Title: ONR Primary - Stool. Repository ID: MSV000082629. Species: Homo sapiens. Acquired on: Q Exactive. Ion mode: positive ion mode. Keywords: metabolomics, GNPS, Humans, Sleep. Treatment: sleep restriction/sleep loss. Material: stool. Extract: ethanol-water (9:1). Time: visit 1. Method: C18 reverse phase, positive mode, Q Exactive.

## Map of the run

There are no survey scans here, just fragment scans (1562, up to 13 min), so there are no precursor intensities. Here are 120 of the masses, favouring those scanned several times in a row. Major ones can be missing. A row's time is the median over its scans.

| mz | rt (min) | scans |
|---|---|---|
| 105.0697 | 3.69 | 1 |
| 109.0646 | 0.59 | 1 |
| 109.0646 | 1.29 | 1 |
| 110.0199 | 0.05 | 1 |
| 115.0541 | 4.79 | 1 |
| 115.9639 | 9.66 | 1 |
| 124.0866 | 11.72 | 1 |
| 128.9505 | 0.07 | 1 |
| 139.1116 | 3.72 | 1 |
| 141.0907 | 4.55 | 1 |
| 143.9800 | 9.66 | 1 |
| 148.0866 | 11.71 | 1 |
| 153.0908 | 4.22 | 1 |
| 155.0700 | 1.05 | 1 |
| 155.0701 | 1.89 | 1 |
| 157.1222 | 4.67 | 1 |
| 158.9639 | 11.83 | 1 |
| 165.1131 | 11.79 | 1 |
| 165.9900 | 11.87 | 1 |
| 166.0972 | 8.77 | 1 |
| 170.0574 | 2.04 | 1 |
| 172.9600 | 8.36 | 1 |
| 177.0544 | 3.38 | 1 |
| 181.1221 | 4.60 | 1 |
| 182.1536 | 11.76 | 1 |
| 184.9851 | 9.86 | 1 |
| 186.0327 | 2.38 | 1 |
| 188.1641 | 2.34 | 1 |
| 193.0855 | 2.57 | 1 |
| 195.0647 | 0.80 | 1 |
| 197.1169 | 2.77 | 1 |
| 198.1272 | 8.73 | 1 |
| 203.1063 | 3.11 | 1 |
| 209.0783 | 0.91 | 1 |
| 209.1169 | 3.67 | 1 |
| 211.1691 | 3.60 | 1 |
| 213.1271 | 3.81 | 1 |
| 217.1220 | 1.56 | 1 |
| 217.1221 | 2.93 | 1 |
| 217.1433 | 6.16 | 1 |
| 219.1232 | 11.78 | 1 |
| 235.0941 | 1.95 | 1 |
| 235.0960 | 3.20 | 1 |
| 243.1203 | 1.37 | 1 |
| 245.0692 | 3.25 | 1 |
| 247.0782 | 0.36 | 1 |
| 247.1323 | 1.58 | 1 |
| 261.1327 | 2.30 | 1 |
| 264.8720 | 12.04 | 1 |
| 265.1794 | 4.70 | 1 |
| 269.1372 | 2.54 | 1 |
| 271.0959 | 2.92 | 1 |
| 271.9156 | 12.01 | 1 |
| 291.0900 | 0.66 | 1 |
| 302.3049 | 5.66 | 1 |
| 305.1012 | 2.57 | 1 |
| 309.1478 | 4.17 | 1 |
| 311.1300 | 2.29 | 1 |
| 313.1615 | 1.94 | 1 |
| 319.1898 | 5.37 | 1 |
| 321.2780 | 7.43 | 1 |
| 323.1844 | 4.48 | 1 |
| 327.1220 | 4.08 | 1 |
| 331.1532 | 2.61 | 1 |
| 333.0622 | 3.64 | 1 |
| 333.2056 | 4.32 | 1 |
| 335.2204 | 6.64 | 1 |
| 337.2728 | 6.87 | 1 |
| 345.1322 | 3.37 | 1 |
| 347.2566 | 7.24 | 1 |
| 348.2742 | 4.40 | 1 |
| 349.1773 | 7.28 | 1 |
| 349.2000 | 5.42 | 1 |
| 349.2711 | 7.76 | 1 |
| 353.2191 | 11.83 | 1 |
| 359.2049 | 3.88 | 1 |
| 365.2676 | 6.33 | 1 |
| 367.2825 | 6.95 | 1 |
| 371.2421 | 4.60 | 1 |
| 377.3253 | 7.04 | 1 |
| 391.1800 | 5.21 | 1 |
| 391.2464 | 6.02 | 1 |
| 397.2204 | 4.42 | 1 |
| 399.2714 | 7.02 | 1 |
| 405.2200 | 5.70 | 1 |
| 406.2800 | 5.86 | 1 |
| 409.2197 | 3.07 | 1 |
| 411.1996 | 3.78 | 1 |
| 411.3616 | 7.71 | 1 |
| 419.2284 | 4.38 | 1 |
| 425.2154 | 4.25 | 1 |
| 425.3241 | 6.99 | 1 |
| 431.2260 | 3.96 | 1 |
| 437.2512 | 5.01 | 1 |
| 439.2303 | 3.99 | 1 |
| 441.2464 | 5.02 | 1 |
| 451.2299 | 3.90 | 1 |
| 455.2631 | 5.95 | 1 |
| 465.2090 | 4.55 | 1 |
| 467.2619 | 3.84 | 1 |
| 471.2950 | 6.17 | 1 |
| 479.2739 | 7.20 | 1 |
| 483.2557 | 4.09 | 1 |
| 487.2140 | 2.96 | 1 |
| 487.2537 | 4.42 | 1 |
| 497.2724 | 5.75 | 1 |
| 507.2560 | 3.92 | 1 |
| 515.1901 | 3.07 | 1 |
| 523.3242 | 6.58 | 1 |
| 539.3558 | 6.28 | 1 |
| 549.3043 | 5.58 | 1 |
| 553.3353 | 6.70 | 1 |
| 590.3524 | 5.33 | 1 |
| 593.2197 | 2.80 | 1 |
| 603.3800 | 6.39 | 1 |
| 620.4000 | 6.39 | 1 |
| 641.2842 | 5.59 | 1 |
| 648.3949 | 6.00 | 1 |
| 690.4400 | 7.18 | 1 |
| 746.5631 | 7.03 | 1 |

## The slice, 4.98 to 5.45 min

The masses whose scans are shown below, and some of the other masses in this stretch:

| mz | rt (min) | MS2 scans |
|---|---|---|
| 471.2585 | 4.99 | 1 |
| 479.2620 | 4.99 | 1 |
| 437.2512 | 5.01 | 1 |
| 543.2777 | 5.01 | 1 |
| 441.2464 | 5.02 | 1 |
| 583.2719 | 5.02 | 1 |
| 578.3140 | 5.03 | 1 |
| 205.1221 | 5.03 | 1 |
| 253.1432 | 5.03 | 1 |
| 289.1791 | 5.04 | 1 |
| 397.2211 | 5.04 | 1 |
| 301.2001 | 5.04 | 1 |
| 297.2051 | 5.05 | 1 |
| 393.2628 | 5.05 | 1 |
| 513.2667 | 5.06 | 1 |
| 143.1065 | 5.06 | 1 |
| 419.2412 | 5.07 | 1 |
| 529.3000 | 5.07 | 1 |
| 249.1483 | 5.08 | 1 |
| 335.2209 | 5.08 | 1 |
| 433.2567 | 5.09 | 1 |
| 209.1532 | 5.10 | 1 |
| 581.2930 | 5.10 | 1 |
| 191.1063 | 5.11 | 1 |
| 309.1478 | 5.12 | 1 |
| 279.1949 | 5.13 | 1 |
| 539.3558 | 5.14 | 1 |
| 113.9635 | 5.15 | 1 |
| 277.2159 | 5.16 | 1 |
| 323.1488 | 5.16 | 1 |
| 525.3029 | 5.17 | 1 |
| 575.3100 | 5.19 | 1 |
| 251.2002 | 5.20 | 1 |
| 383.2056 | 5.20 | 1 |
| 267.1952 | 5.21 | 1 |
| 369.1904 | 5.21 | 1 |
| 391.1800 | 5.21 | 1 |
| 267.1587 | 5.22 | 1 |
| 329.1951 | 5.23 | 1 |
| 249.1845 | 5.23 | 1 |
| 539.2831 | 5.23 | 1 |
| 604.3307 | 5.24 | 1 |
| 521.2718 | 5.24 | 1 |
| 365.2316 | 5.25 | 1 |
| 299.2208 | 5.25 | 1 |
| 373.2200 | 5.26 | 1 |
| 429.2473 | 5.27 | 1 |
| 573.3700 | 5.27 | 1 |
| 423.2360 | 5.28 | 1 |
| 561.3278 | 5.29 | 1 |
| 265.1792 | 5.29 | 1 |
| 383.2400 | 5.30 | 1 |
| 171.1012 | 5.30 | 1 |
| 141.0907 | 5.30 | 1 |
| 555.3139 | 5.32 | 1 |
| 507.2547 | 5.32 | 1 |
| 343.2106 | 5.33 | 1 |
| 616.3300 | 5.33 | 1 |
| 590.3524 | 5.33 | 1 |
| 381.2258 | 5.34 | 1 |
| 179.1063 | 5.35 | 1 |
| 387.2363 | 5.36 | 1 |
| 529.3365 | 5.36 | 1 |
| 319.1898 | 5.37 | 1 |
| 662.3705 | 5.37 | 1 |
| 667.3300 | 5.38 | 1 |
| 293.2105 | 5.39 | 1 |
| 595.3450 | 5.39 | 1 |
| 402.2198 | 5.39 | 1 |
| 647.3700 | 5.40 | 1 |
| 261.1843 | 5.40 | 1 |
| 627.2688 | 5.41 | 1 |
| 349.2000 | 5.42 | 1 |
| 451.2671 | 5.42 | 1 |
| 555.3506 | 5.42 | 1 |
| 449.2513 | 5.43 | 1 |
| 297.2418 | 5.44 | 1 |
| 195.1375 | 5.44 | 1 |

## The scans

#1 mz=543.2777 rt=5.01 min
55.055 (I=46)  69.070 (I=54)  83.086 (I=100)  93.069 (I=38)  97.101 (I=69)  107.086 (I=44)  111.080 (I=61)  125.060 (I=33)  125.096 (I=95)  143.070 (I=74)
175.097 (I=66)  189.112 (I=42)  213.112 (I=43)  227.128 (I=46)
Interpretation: Fragments with one fitting formula: 143.070 C7H11O3+, 125.060 C7H9O2+, 111.080 C7H11O+, 107.086 C8H11+, 97.101 C7H13+, 93.069 C7H9+, 83.086 C6H11+, 69.070 C5H9+, 55.055 C4H7+. Ranked ion formulas (unconfirmed): C27H43O11+, score 0.23.

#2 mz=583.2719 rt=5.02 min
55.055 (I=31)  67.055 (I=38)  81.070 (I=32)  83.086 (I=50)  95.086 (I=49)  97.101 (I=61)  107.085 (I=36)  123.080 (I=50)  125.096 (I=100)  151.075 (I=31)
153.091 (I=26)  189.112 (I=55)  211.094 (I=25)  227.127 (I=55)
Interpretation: Ion formula probably C27H44NaO12+.
Peaks:
- 55.055 C4H7+
- 67.055 C5H7+
- 81.070 C6H9+
- 83.086 C6H11+
- 95.086 C7H11+
- 97.101 C7H13+
- 107.085 C8H11+
- 151.075 C9H11O2+
- 153.091 C9H13O2+
- 189.112 C9H17O4+
- 211.094 C9H16NaO4+
- 227.127 C12H19O4+

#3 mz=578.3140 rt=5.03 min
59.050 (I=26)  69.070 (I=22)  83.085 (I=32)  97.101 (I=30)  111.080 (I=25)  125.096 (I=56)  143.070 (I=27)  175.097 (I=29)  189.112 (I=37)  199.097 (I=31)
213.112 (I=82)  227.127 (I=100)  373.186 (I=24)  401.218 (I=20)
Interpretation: Ion formula probably C27H48NO12+.
Peaks:
- 59.050 C3H7O+
- 69.070 C5H9+
- 83.085 C6H11+
- 97.101 C7H13+
- 111.080 C7H11O+
- 143.070 C7H11O3+
- 175.097 C8H15O4+
- 189.112 C9H17O4+
- 199.097 C10H15O4+
- 213.112 C11H17O4+
- 227.127 C12H19O4+
- 373.186 C18H29O8+
- 401.218 C20H33O8+

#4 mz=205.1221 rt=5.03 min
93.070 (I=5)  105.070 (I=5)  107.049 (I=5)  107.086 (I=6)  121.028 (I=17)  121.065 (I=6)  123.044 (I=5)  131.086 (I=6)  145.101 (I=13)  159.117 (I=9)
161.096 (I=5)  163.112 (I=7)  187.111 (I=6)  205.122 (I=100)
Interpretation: The ion is C13H17O2+. Confidence 0.99.
Peaks:
- 93.070 C7H9+
- 105.070 C8H9+
- 107.049 C7H7O+ loss of C6H10O
- 107.086 C8H11+ loss of C5H6O2
- 121.028 C7H5O2+ loss of C6H12
- 121.065 C8H9O+ loss of C5H8O
- 123.044 C7H7O2+ loss of C6H10
- 131.086 C10H11+ loss of C3H6O2
- 145.101 C11H13+ loss of C2H4O2
- 159.117 C12H15+ loss of CH2O2
- 161.096 C11H13O+ loss of C2H4O
- 163.112 C11H15O+ loss of C2H2O
- 187.111 C13H15O+ loss of H2O
- 205.122 C13H17O2+ (precursor)

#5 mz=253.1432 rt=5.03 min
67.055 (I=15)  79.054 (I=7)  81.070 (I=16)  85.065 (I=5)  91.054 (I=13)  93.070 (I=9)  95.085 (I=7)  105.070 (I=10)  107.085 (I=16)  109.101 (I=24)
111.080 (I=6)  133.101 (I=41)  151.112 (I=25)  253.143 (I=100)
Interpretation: The ion is C14H21O4+. Confidence 0.99.
Peaks:
- 67.055 C5H7+
- 79.054 C6H7+
- 81.070 C6H9+
- 85.065 C5H9O+
- 91.054 C7H7+
- 93.070 C7H9+
- 95.085 C7H11+
- 105.070 C8H9+
- 107.085 C8H11+
- 109.101 C8H13+
- 111.080 C7H11O+
- 133.101 C10H13+
- 151.112 C10H15O+
- 253.143 C14H21O4+ (precursor)

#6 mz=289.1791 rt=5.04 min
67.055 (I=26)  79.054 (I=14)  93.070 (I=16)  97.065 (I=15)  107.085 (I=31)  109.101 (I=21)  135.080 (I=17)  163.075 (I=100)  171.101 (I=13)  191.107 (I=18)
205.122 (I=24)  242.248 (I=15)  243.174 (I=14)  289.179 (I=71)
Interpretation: The ion is C18H25O3+. Confidence 1.00.
Peaks:
- 67.055 C5H7+
- 79.054 C6H7+
- 93.070 C7H9+
- 97.065 C6H9O+
- 107.085 C8H11+
- 109.101 C8H13+
- 163.075 C10H11O2+
- 171.101 C9H15O3+
- 191.107 C12H15O2+ loss of C6H10O
- 205.122 C13H17O2+ loss of C5H8O
- 243.174 C17H23O+ loss of CH2O2
- 289.179 C18H25O3+ (precursor)

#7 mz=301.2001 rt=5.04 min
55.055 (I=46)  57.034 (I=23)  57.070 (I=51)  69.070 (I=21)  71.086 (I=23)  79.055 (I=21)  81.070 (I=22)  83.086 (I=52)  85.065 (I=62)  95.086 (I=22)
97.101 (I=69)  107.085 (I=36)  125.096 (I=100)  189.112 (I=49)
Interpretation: Ion formula probably C16H29O5+. This ion alone may not settle the call. Confidence 0.90.
Peaks:
- 55.055 C4H7+
- 57.034 C3H5O+
- 57.070 C4H9+
- 69.070 C5H9+
- 71.086 C5H11+
- 79.055 C6H7+
- 81.070 C6H9+
- 83.086 C6H11+
- 85.065 C5H9O+
- 95.086 C7H11+
- 97.101 C7H13+
- 107.085 C8H11+
- 189.112 C9H17O4+

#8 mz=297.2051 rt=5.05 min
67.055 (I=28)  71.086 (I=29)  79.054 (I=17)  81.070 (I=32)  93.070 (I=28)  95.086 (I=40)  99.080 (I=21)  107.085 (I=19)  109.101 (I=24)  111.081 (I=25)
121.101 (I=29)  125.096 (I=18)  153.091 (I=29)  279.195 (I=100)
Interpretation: Ion C17H29O4+, likely [M+H]+ of C17H28O4; structure open. Confidence 0.76.
Peaks:
- 67.055 C5H7+
- 71.086 C5H11+
- 79.054 C6H7+
- 81.070 C6H9+
- 93.070 C7H9+
- 95.086 C7H11+
- 99.080 C6H11O+
- 107.085 C8H11+
- 109.101 C8H13+
- 111.081 C7H11O+
- 153.091 C9H13O2+
- 279.195 C17H27O3+ loss of H2O

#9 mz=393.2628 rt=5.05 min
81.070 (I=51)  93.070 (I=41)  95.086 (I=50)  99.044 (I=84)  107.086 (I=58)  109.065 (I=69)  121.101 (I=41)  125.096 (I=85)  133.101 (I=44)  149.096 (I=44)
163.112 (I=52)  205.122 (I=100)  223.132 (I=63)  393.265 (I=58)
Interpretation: The ion is C23H37O5+. Confidence 0.98.
Peaks:
- 81.070 C6H9+
- 93.070 C7H9+
- 95.086 C7H11+
- 99.044 C5H7O2+
- 107.086 C8H11+
- 109.065 C7H9O+
- 133.101 C10H13+
- 149.096 C10H13O+
- 163.112 C11H15O+
- 205.122 C13H17O2+
- 223.132 C13H19O3+
- 393.265 C23H37O5+ (precursor)

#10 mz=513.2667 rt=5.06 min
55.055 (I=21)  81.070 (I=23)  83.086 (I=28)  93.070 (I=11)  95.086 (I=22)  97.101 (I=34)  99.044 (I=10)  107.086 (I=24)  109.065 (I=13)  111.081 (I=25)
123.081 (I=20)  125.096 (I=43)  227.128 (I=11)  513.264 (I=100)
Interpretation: Fragments with one fitting formula: 111.081 C7H11O+, 109.065 C7H9O+, 107.086 C8H11+, 99.044 C5H7O2+, 97.101 C7H13+, 95.086 C7H11+, 93.070 C7H9+, 83.086 C6H11+, 81.070 C6H9+. Ranked ion formulas (unconfirmed): C24H42NaO10+, score 0.09.

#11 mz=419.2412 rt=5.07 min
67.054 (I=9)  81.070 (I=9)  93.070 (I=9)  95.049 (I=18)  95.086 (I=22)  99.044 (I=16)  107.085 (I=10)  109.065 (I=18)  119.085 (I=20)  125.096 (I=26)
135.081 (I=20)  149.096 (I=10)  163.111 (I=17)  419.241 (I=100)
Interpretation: Ion C22H36NaO6+; neutral C22H36O6, RDBE 5; structure open.
Peaks:
- 67.054 C5H7+
- 81.070 C6H9+
- 93.070 C7H9+
- 95.049 C6H7O+
- 95.086 C7H11+
- 99.044 C5H7O2+
- 107.085 C8H11+
- 109.065 C7H9O+
- 119.085 C9H11+
- 149.096 C10H13O+
- 163.111 C11H15O+
- 419.241 C22H36NaO6+ (precursor)

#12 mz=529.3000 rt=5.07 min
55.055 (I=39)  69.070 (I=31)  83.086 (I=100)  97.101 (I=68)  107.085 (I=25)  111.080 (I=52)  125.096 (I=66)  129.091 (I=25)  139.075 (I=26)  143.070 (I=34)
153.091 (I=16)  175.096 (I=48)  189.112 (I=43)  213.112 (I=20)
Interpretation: Ion formula probably C27H45O10+. This ion alone may not settle the call. Confidence 0.79.
Peaks:
- 55.055 C4H7+
- 69.070 C5H9+
- 83.086 C6H11+
- 97.101 C7H13+
- 107.085 C8H11+
- 111.080 C7H11O+
- 129.091 C7H13O2+
- 139.075 C8H11O2+
- 143.070 C7H11O3+
- 153.091 C9H13O2+
- 175.096 C8H15O4+
- 189.112 C9H17O4+
- 213.112 C11H17O4+

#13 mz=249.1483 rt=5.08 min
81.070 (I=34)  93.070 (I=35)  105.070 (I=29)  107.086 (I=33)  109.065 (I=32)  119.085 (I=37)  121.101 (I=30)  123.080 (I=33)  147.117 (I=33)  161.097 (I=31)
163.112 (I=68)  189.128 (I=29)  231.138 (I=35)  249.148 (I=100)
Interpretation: The ion is C15H21O3+. Confidence 1.00.
Peaks:
- 81.070 C6H9+
- 93.070 C7H9+
- 105.070 C8H9+
- 107.086 C8H11+
- 109.065 C7H9O+
- 119.085 C9H11+
- 147.117 C11H15+
- 161.097 C11H13O+ loss of C4H8O2
- 163.112 C11H15O+ loss of C4H6O2
- 189.128 C13H17O+ loss of C2H4O2
- 231.138 C15H19O2+ loss of H2O
- 249.148 C15H21O3+ (precursor)

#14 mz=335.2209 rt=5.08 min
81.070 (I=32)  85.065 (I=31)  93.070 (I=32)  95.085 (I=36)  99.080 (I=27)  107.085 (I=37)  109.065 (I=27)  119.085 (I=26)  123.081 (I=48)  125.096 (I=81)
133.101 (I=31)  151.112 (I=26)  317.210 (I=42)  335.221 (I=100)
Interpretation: The ion is C20H31O4+. Confidence 1.00.
Peaks:
- 81.070 C6H9+
- 85.065 C5H9O+
- 93.070 C7H9+
- 95.085 C7H11+
- 99.080 C6H11O+
- 107.085 C8H11+
- 109.065 C7H9O+
- 119.085 C9H11+
- 133.101 C10H13+
- 151.112 C10H15O+
- 317.210 C20H29O3+ loss of H2O
- 335.221 C20H31O4+ (precursor)

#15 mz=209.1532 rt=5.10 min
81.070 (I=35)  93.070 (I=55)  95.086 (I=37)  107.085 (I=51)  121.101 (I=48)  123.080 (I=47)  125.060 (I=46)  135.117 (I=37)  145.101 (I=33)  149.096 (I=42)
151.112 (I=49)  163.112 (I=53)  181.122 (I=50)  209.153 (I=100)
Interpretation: The ion is C13H21O2+. Confidence 1.00.
Peaks:
- 81.070 C6H9+
- 93.070 C7H9+
- 95.086 C7H11+
- 107.085 C8H11+
- 125.060 C7H9O2+ loss of C6H12
- 135.117 C10H15+ loss of C3H6O2
- 145.101 C11H13+
- 149.096 C10H13O+ loss of C3H8O
- 151.112 C10H15O+ loss of C3H6O
- 163.112 C11H15O+ loss of C2H6O
- 181.122 C11H17O2+ loss of C2H4
- 209.153 C13H21O2+ (precursor)

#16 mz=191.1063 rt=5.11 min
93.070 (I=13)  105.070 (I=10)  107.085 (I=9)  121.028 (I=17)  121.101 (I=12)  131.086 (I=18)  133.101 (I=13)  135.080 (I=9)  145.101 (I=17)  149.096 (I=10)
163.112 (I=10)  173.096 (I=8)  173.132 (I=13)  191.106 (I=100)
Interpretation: The ion is C12H15O2+. Confidence 1.00.
Peaks:
- 93.070 C7H9+ loss of C5H6O2
- 105.070 C8H9+ loss of C4H6O2
- 107.085 C8H11+ loss of C4H4O2
- 121.028 C7H5O2+ loss of C5H10
- 131.086 C10H11+ loss of C2H4O2
- 133.101 C10H13+ loss of C2H2O2
- 145.101 C11H13+ loss of CH2O2
- 149.096 C10H13O+ loss of C2H2O
- 163.112 C11H15O+ loss of CO
- 173.096 C12H13O+ loss of H2O
- 191.106 C12H15O2+ (precursor)

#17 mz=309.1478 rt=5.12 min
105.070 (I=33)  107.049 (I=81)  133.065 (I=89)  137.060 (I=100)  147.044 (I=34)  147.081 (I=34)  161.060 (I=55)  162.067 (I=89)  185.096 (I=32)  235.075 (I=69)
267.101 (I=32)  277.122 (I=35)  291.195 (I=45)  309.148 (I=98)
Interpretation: The ion is C20H21O3+. Confidence 0.98.
Peaks:
- 105.070 C8H9+
- 107.049 C7H7O+
- 133.065 C9H9O+
- 137.060 C8H9O2+
- 147.044 C9H7O2+
- 147.081 C10H11O+
- 161.060 C10H9O2+
- 162.067 C10H10O2+•
- 185.096 C13H13O+
- 235.075 C16H11O2+ loss of C4H10O
- 267.101 C17H15O3+ loss of C3H6
- 277.122 C19H17O2+ loss of CH4O
- 309.148 C20H21O3+ (precursor)

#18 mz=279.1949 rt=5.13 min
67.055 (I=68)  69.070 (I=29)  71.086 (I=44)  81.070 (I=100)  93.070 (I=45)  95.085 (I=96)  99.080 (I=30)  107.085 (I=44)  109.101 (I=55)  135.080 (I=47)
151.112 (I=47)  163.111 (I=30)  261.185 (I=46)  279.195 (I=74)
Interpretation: Appears at about the same time as scan 8, and the two masses fit one molecule, C17H28O4, as [M+H]+ there and [M+H-H2O]+ here. So this ion is probably C17H27O3+.
Peaks:
- 67.055 C5H7+
- 69.070 C5H9+
- 71.086 C5H11+
- 81.070 C6H9+
- 93.070 C7H9+
- 95.085 C7H11+
- 99.080 C6H11O+
- 107.085 C8H11+
- 109.101 C8H13+
- 151.112 C10H15O+
- 163.111 C11H15O+
- 261.185 C17H25O2+ loss of H2O
- 279.195 C17H27O3+ (precursor)

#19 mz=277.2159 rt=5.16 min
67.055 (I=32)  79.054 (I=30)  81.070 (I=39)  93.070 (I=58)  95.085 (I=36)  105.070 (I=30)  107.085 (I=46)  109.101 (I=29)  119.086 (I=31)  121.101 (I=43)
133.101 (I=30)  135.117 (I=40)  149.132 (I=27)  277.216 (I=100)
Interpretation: The ion is C18H29O2+. Confidence 1.00.
Peaks:
- 67.055 C5H7+
- 79.054 C6H7+
- 81.070 C6H9+
- 93.070 C7H9+
- 95.085 C7H11+
- 105.070 C8H9+
- 107.085 C8H11+
- 109.101 C8H13+
- 119.086 C9H11+
- 133.101 C10H13+
- 135.117 C10H15+
- 149.132 C11H17+
- 277.216 C18H29O2+ (precursor)

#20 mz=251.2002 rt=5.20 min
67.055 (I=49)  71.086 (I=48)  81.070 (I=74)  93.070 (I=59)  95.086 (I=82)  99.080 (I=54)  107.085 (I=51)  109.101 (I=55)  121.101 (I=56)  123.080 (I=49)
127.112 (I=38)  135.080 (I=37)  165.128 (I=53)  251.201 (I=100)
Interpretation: The ion is C16H27O2+. Confidence 1.00.
Peaks:
- 67.055 C5H7+
- 71.086 C5H11+
- 81.070 C6H9+
- 93.070 C7H9+
- 95.086 C7H11+
- 99.080 C6H11O+
- 107.085 C8H11+
- 109.101 C8H13+
- 127.112 C8H15O+
- 165.128 C11H17O+ loss of C5H10O
- 251.201 C16H27O2+ (precursor)

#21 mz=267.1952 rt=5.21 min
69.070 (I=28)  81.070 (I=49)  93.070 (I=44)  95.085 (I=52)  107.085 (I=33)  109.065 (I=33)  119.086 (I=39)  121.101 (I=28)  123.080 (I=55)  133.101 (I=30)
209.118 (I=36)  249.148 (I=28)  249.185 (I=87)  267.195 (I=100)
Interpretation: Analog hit: FA 18:3;O2 | [M+H-H2O]+ | delta -26.0157 | -C2H2. That gives C16H27O3+. Treat the relationship as a lead only.
Peaks:
- 69.070 C5H9+
- 81.070 C6H9+
- 93.070 C7H9+
- 95.085 C7H11+
- 107.085 C8H11+
- 109.065 C7H9O+
- 119.086 C9H11+
- 133.101 C10H13+
- 249.185 C16H25O2+ loss of H2O
- 267.195 C16H27O3+ (precursor)

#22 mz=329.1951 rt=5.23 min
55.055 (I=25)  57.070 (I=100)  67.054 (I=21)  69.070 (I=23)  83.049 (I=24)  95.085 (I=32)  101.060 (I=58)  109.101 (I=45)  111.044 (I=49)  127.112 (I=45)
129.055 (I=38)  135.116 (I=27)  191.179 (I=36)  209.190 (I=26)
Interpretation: The ion is C17H29O6+. Confidence 0.98.
Peaks:
- 55.055 C4H7+
- 57.070 C4H9+
- 67.054 C5H7+
- 69.070 C5H9+
- 83.049 C5H7O+
- 95.085 C7H11+
- 101.060 C5H9O2+
- 109.101 C8H13+
- 111.044 C6H7O2+
- 127.112 C8H15O+
- 129.055 C6H9O3+
- 135.116 C10H15+
- 191.179 C14H23+
- 209.190 C14H25O+

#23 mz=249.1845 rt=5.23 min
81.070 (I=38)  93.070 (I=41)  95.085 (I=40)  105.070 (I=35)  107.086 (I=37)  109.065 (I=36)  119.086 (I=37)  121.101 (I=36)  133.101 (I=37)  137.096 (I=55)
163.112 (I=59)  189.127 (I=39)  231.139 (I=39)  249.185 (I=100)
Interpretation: The ion is C16H25O2+. Confidence 1.00.
Peaks:
- 81.070 C6H9+
- 93.070 C7H9+
- 95.085 C7H11+
- 105.070 C8H9+
- 107.086 C8H11+
- 109.065 C7H9O+
- 119.086 C9H11+
- 133.101 C10H13+
- 137.096 C9H13O+
- 163.112 C11H15O+ loss of C5H10O
- 189.127 C13H17O+ loss of C3H8O
- 249.185 C16H25O2+ (precursor)

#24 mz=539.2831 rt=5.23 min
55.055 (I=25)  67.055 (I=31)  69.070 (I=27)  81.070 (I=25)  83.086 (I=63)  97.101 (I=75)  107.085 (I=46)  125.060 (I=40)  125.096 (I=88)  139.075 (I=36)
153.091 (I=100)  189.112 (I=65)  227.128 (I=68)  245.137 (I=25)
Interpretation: The ion is C28H43O10+. Confidence 0.93.
Peaks:
- 55.055 C4H7+
- 67.055 C5H7+
- 69.070 C5H9+
- 81.070 C6H9+
- 83.086 C6H11+
- 97.101 C7H13+
- 107.085 C8H11+
- 125.060 C7H9O2+
- 139.075 C8H11O2+
- 153.091 C9H13O2+
- 189.112 C9H17O4+
- 227.128 C12H19O4+
- 245.137 C12H21O5+

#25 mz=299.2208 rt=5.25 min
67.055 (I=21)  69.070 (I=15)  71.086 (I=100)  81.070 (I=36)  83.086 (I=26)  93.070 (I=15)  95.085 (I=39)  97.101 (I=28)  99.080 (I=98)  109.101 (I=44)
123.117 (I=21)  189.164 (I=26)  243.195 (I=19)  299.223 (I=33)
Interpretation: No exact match. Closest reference: MG 12:0 ([M+H-H2O]+ 257.2111), shifted by +42.0106 (+C2H2O). Ion formula C17H31O4+. The link is tentative.
Peaks:
- 67.055 C5H7+
- 69.070 C5H9+
- 71.086 C5H11+
- 81.070 C6H9+
- 83.086 C6H11+
- 93.070 C7H9+
- 95.085 C7H11+
- 97.101 C7H13+
- 99.080 C6H11O+
- 109.101 C8H13+
- 123.117 C9H15+
- 243.195 C14H27O3+ loss of C3H4O
- 299.223 C17H31O4+ (precursor)

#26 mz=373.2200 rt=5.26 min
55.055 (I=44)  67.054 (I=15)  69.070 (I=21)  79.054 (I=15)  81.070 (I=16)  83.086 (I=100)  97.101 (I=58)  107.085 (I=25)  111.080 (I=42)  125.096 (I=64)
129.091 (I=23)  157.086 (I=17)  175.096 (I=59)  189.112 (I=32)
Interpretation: Ion formula probably C19H33O7+. Confidence 0.88.
Peaks:
- 55.055 C4H7+
- 67.054 C5H7+
- 69.070 C5H9+
- 79.054 C6H7+
- 81.070 C6H9+
- 83.086 C6H11+
- 97.101 C7H13+
- 107.085 C8H11+
- 111.080 C7H11O+
- 129.091 C7H13O2+
- 157.086 C8H13O3+
- 175.096 C8H15O4+
- 189.112 C9H17O4+

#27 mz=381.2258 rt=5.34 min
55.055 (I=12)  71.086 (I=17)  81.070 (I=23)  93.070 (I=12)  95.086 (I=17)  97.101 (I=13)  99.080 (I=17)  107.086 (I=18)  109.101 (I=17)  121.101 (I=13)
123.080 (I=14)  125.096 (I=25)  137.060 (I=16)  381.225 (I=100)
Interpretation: Ion formula probably C21H33O6+. Confidence 0.64.
Peaks:
- 55.055 C4H7+
- 71.086 C5H11+
- 81.070 C6H9+
- 93.070 C7H9+
- 95.086 C7H11+
- 97.101 C7H13+
- 99.080 C6H11O+
- 107.086 C8H11+
- 109.101 C8H13+
- 137.060 C8H9O2+
- 381.225 C21H33O6+ (precursor)

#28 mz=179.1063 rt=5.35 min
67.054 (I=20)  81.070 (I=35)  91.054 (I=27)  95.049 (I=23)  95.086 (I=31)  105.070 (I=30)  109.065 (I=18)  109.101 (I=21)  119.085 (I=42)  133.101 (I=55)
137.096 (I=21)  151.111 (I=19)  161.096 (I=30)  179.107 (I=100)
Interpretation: The ion is C11H15O2+. Confidence 1.00.
Peaks:
- 67.054 C5H7+
- 81.070 C6H9+ loss of C5H6O2
- 91.054 C7H7+ loss of C4H8O2
- 95.049 C6H7O+ loss of C5H8O
- 95.086 C7H11+ loss of C4H4O2
- 105.070 C8H9+ loss of C3H6O2
- 109.065 C7H9O+ loss of C4H6O
- 109.101 C8H13+ loss of C3H2O2
- 119.085 C9H11+ loss of C2H4O2
- 133.101 C10H13+ loss of CH2O2
- 137.096 C9H13O+ loss of C2H2O
- 151.111 C10H15O+ loss of CO
- 161.096 C11H13O+ loss of H2O
- 179.107 C11H15O2+ (precursor)

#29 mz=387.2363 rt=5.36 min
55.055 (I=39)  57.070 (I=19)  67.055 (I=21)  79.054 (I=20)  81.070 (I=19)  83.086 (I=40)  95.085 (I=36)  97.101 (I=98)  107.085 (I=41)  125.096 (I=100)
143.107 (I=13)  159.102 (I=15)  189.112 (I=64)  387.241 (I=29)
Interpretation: The ion is C20H35O7+. Confidence 1.00.
Peaks:
- 55.055 C4H7+
- 57.070 C4H9+
- 67.055 C5H7+
- 79.054 C6H7+
- 81.070 C6H9+
- 83.086 C6H11+
- 95.085 C7H11+
- 97.101 C7H13+
- 107.085 C8H11+
- 143.107 C8H15O2+
- 159.102 C8H15O3+
- 189.112 C9H17O4+
- 387.241 C20H35O7+ (precursor)

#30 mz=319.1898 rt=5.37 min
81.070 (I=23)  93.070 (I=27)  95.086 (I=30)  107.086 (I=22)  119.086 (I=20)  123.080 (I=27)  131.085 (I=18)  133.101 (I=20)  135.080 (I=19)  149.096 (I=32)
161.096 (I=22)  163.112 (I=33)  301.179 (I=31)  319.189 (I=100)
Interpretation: The ion is C19H27O4+. Confidence 0.93.
Peaks:
- 81.070 C6H9+
- 93.070 C7H9+
- 95.086 C7H11+
- 107.086 C8H11+
- 119.086 C9H11+
- 131.085 C10H11+
- 133.101 C10H13+
- 149.096 C10H13O+
- 161.096 C11H13O+
- 163.112 C11H15O+
- 301.179 C19H25O3+ loss of H2O
- 319.189 C19H27O4+ (precursor)

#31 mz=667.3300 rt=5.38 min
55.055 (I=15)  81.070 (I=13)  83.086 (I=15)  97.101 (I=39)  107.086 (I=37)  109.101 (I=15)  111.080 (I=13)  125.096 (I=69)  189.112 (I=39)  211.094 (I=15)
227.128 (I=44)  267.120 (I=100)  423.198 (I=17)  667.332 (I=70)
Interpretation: Ion formula probably C32H52NaO13+. This ion alone may not settle the call. Confidence 0.75.
Peaks:
- 55.055 C4H7+
- 81.070 C6H9+
- 83.086 C6H11+
- 97.101 C7H13+
- 107.086 C8H11+
- 109.101 C8H13+
- 111.080 C7H11O+
- 189.112 C9H17O4+
- 211.094 C9H16NaO4+
- 227.128 C12H19O4+
- 267.120 C12H20NaO5+
- 423.198 C20H32NaO8+
- 667.332 C32H52NaO13+ (precursor)

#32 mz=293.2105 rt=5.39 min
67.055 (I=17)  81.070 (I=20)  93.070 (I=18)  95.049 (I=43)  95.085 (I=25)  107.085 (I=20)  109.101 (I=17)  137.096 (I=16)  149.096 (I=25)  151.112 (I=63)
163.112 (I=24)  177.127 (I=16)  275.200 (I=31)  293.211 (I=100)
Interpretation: The ion is C18H29O3+. Confidence 1.00.
Peaks:
- 67.055 C5H7+
- 81.070 C6H9+
- 93.070 C7H9+
- 95.049 C6H7O+
- 95.085 C7H11+
- 107.085 C8H11+
- 109.101 C8H13+
- 137.096 C9H13O+
- 149.096 C10H13O+
- 151.112 C10H15O+
- 163.112 C11H15O+
- 177.127 C12H17O+
- 275.200 C18H27O2+ loss of H2O
- 293.211 C18H29O3+ (precursor)

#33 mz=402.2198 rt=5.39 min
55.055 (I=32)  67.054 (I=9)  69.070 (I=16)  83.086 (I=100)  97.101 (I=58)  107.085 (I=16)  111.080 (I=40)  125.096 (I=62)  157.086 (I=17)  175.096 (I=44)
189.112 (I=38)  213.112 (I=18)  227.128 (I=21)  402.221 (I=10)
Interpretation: Fragments with one fitting formula: 157.086 C8H13O3+, 111.080 C7H11O+, 107.085 C8H11+, 97.101 C7H13+, 83.086 C6H11+, 69.070 C5H9+, 67.054 C5H7+, 55.055 C4H7+.

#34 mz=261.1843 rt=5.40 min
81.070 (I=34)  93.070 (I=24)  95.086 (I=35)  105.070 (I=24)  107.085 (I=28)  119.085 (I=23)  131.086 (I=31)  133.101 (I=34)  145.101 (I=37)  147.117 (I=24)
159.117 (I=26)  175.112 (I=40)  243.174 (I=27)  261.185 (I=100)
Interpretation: The ion is C17H25O2+. Confidence 0.99.
Peaks:
- 81.070 C6H9+
- 93.070 C7H9+
- 95.086 C7H11+
- 105.070 C8H9+
- 107.085 C8H11+
- 119.085 C9H11+
- 131.086 C10H11+
- 133.101 C10H13+
- 145.101 C11H13+
- 147.117 C11H15+
- 159.117 C12H15+
- 175.112 C12H15O+ loss of C5H10O
- 243.174 C17H23O+ loss of H2O
- 261.185 C17H25O2+ (precursor)

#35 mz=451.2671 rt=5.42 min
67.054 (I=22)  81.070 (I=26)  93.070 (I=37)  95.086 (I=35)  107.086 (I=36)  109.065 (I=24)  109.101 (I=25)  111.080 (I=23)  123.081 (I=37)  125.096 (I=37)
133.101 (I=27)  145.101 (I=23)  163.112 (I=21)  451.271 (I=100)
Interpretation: Level 4: C25H38O7 | [M+H]+.
Peaks:
- 67.054 C5H7+
- 81.070 C6H9+
- 93.070 C7H9+
- 95.086 C7H11+
- 107.086 C8H11+
- 109.065 C7H9O+
- 109.101 C8H13+
- 111.080 C7H11O+
- 133.101 C10H13+
- 145.101 C11H13+
- 163.112 C11H15O+
- 451.271 C25H39O7+ (precursor)

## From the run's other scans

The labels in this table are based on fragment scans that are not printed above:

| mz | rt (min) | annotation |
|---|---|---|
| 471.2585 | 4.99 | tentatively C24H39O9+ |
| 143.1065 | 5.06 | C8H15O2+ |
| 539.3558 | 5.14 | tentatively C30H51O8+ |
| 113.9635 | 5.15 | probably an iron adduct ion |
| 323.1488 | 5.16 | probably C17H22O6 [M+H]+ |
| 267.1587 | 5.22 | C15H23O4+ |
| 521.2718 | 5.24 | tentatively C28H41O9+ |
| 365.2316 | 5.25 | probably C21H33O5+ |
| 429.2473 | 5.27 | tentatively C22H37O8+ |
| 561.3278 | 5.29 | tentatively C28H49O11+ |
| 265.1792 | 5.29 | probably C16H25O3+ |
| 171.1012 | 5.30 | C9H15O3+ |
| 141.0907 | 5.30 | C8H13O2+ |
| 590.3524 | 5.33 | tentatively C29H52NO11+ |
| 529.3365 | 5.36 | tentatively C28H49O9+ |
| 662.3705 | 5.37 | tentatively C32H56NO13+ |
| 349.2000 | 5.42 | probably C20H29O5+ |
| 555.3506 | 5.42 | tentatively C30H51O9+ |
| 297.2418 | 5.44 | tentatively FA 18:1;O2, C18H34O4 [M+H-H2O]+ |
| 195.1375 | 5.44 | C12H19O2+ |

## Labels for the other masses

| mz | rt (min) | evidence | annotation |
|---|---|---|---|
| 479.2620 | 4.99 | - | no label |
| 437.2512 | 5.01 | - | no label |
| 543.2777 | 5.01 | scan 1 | no label |
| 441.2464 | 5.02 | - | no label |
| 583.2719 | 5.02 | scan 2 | tentatively C27H44NaO12+ |
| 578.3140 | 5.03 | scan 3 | tentatively C27H48NO12+ |
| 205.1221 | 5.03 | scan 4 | C13H17O2+ |
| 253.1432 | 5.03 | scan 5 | C14H21O4+ |
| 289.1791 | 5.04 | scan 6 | C18H25O3+ |
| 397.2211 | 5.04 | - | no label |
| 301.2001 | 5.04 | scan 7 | tentatively C16H29O5+ |
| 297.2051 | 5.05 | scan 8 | probably C17H28O4 [M+H]+ |
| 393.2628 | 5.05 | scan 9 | C23H37O5+ |
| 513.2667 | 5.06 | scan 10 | no label |
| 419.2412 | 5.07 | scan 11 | C22H36NaO6+ |
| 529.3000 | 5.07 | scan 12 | tentatively C27H45O10+ |
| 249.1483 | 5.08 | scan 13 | C15H21O3+ |
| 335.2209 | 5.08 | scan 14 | C20H31O4+ |
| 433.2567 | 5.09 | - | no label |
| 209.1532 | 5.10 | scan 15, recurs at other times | C13H21O2+ (perhaps background, or a peak's tail) |
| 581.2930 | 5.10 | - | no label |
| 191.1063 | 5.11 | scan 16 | C12H15O2+ |
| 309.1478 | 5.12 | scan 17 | C20H21O3+ |
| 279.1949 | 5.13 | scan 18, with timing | probably [M+H-H2O]+ of the molecule that gives 297.2051 (C17H28O4) |
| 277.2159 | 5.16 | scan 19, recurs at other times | C18H29O2+ (perhaps background, or a peak's tail) |
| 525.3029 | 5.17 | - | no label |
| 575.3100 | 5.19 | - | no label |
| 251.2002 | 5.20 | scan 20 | C16H27O2+ |
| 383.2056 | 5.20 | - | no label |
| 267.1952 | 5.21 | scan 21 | C16H27O3+ |
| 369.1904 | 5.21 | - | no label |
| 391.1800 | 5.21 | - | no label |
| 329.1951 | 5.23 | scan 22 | C17H29O6+ |
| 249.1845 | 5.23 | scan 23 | C16H25O2+ |
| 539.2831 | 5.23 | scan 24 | C28H43O10+ |
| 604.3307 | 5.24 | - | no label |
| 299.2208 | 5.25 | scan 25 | C17H31O4+ |
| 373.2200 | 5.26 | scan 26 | tentatively C19H33O7+ |
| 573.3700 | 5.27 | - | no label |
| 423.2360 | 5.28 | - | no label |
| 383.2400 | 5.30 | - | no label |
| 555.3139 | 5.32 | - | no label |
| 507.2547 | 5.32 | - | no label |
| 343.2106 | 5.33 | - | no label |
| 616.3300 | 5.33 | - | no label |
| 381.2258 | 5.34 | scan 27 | tentatively C21H33O6+ |
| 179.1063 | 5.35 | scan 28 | C11H15O2+ |
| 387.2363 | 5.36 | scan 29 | C20H35O7+ |
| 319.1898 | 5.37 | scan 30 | C19H27O4+ |
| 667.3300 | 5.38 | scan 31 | tentatively C32H52NaO13+ |
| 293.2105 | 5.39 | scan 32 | C18H29O3+ |
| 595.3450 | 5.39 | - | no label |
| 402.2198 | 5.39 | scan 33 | no label |
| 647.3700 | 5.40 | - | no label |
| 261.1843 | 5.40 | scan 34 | C17H25O2+ |
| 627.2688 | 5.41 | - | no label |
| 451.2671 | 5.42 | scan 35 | probably C25H38O7 [M+H]+ |
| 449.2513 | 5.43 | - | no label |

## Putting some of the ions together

- At 5.05 min, 2 masses probably come from one molecule, C17H28O4: 297.2051 [M+H]+ and 279.1949 [M+H-H2O]+.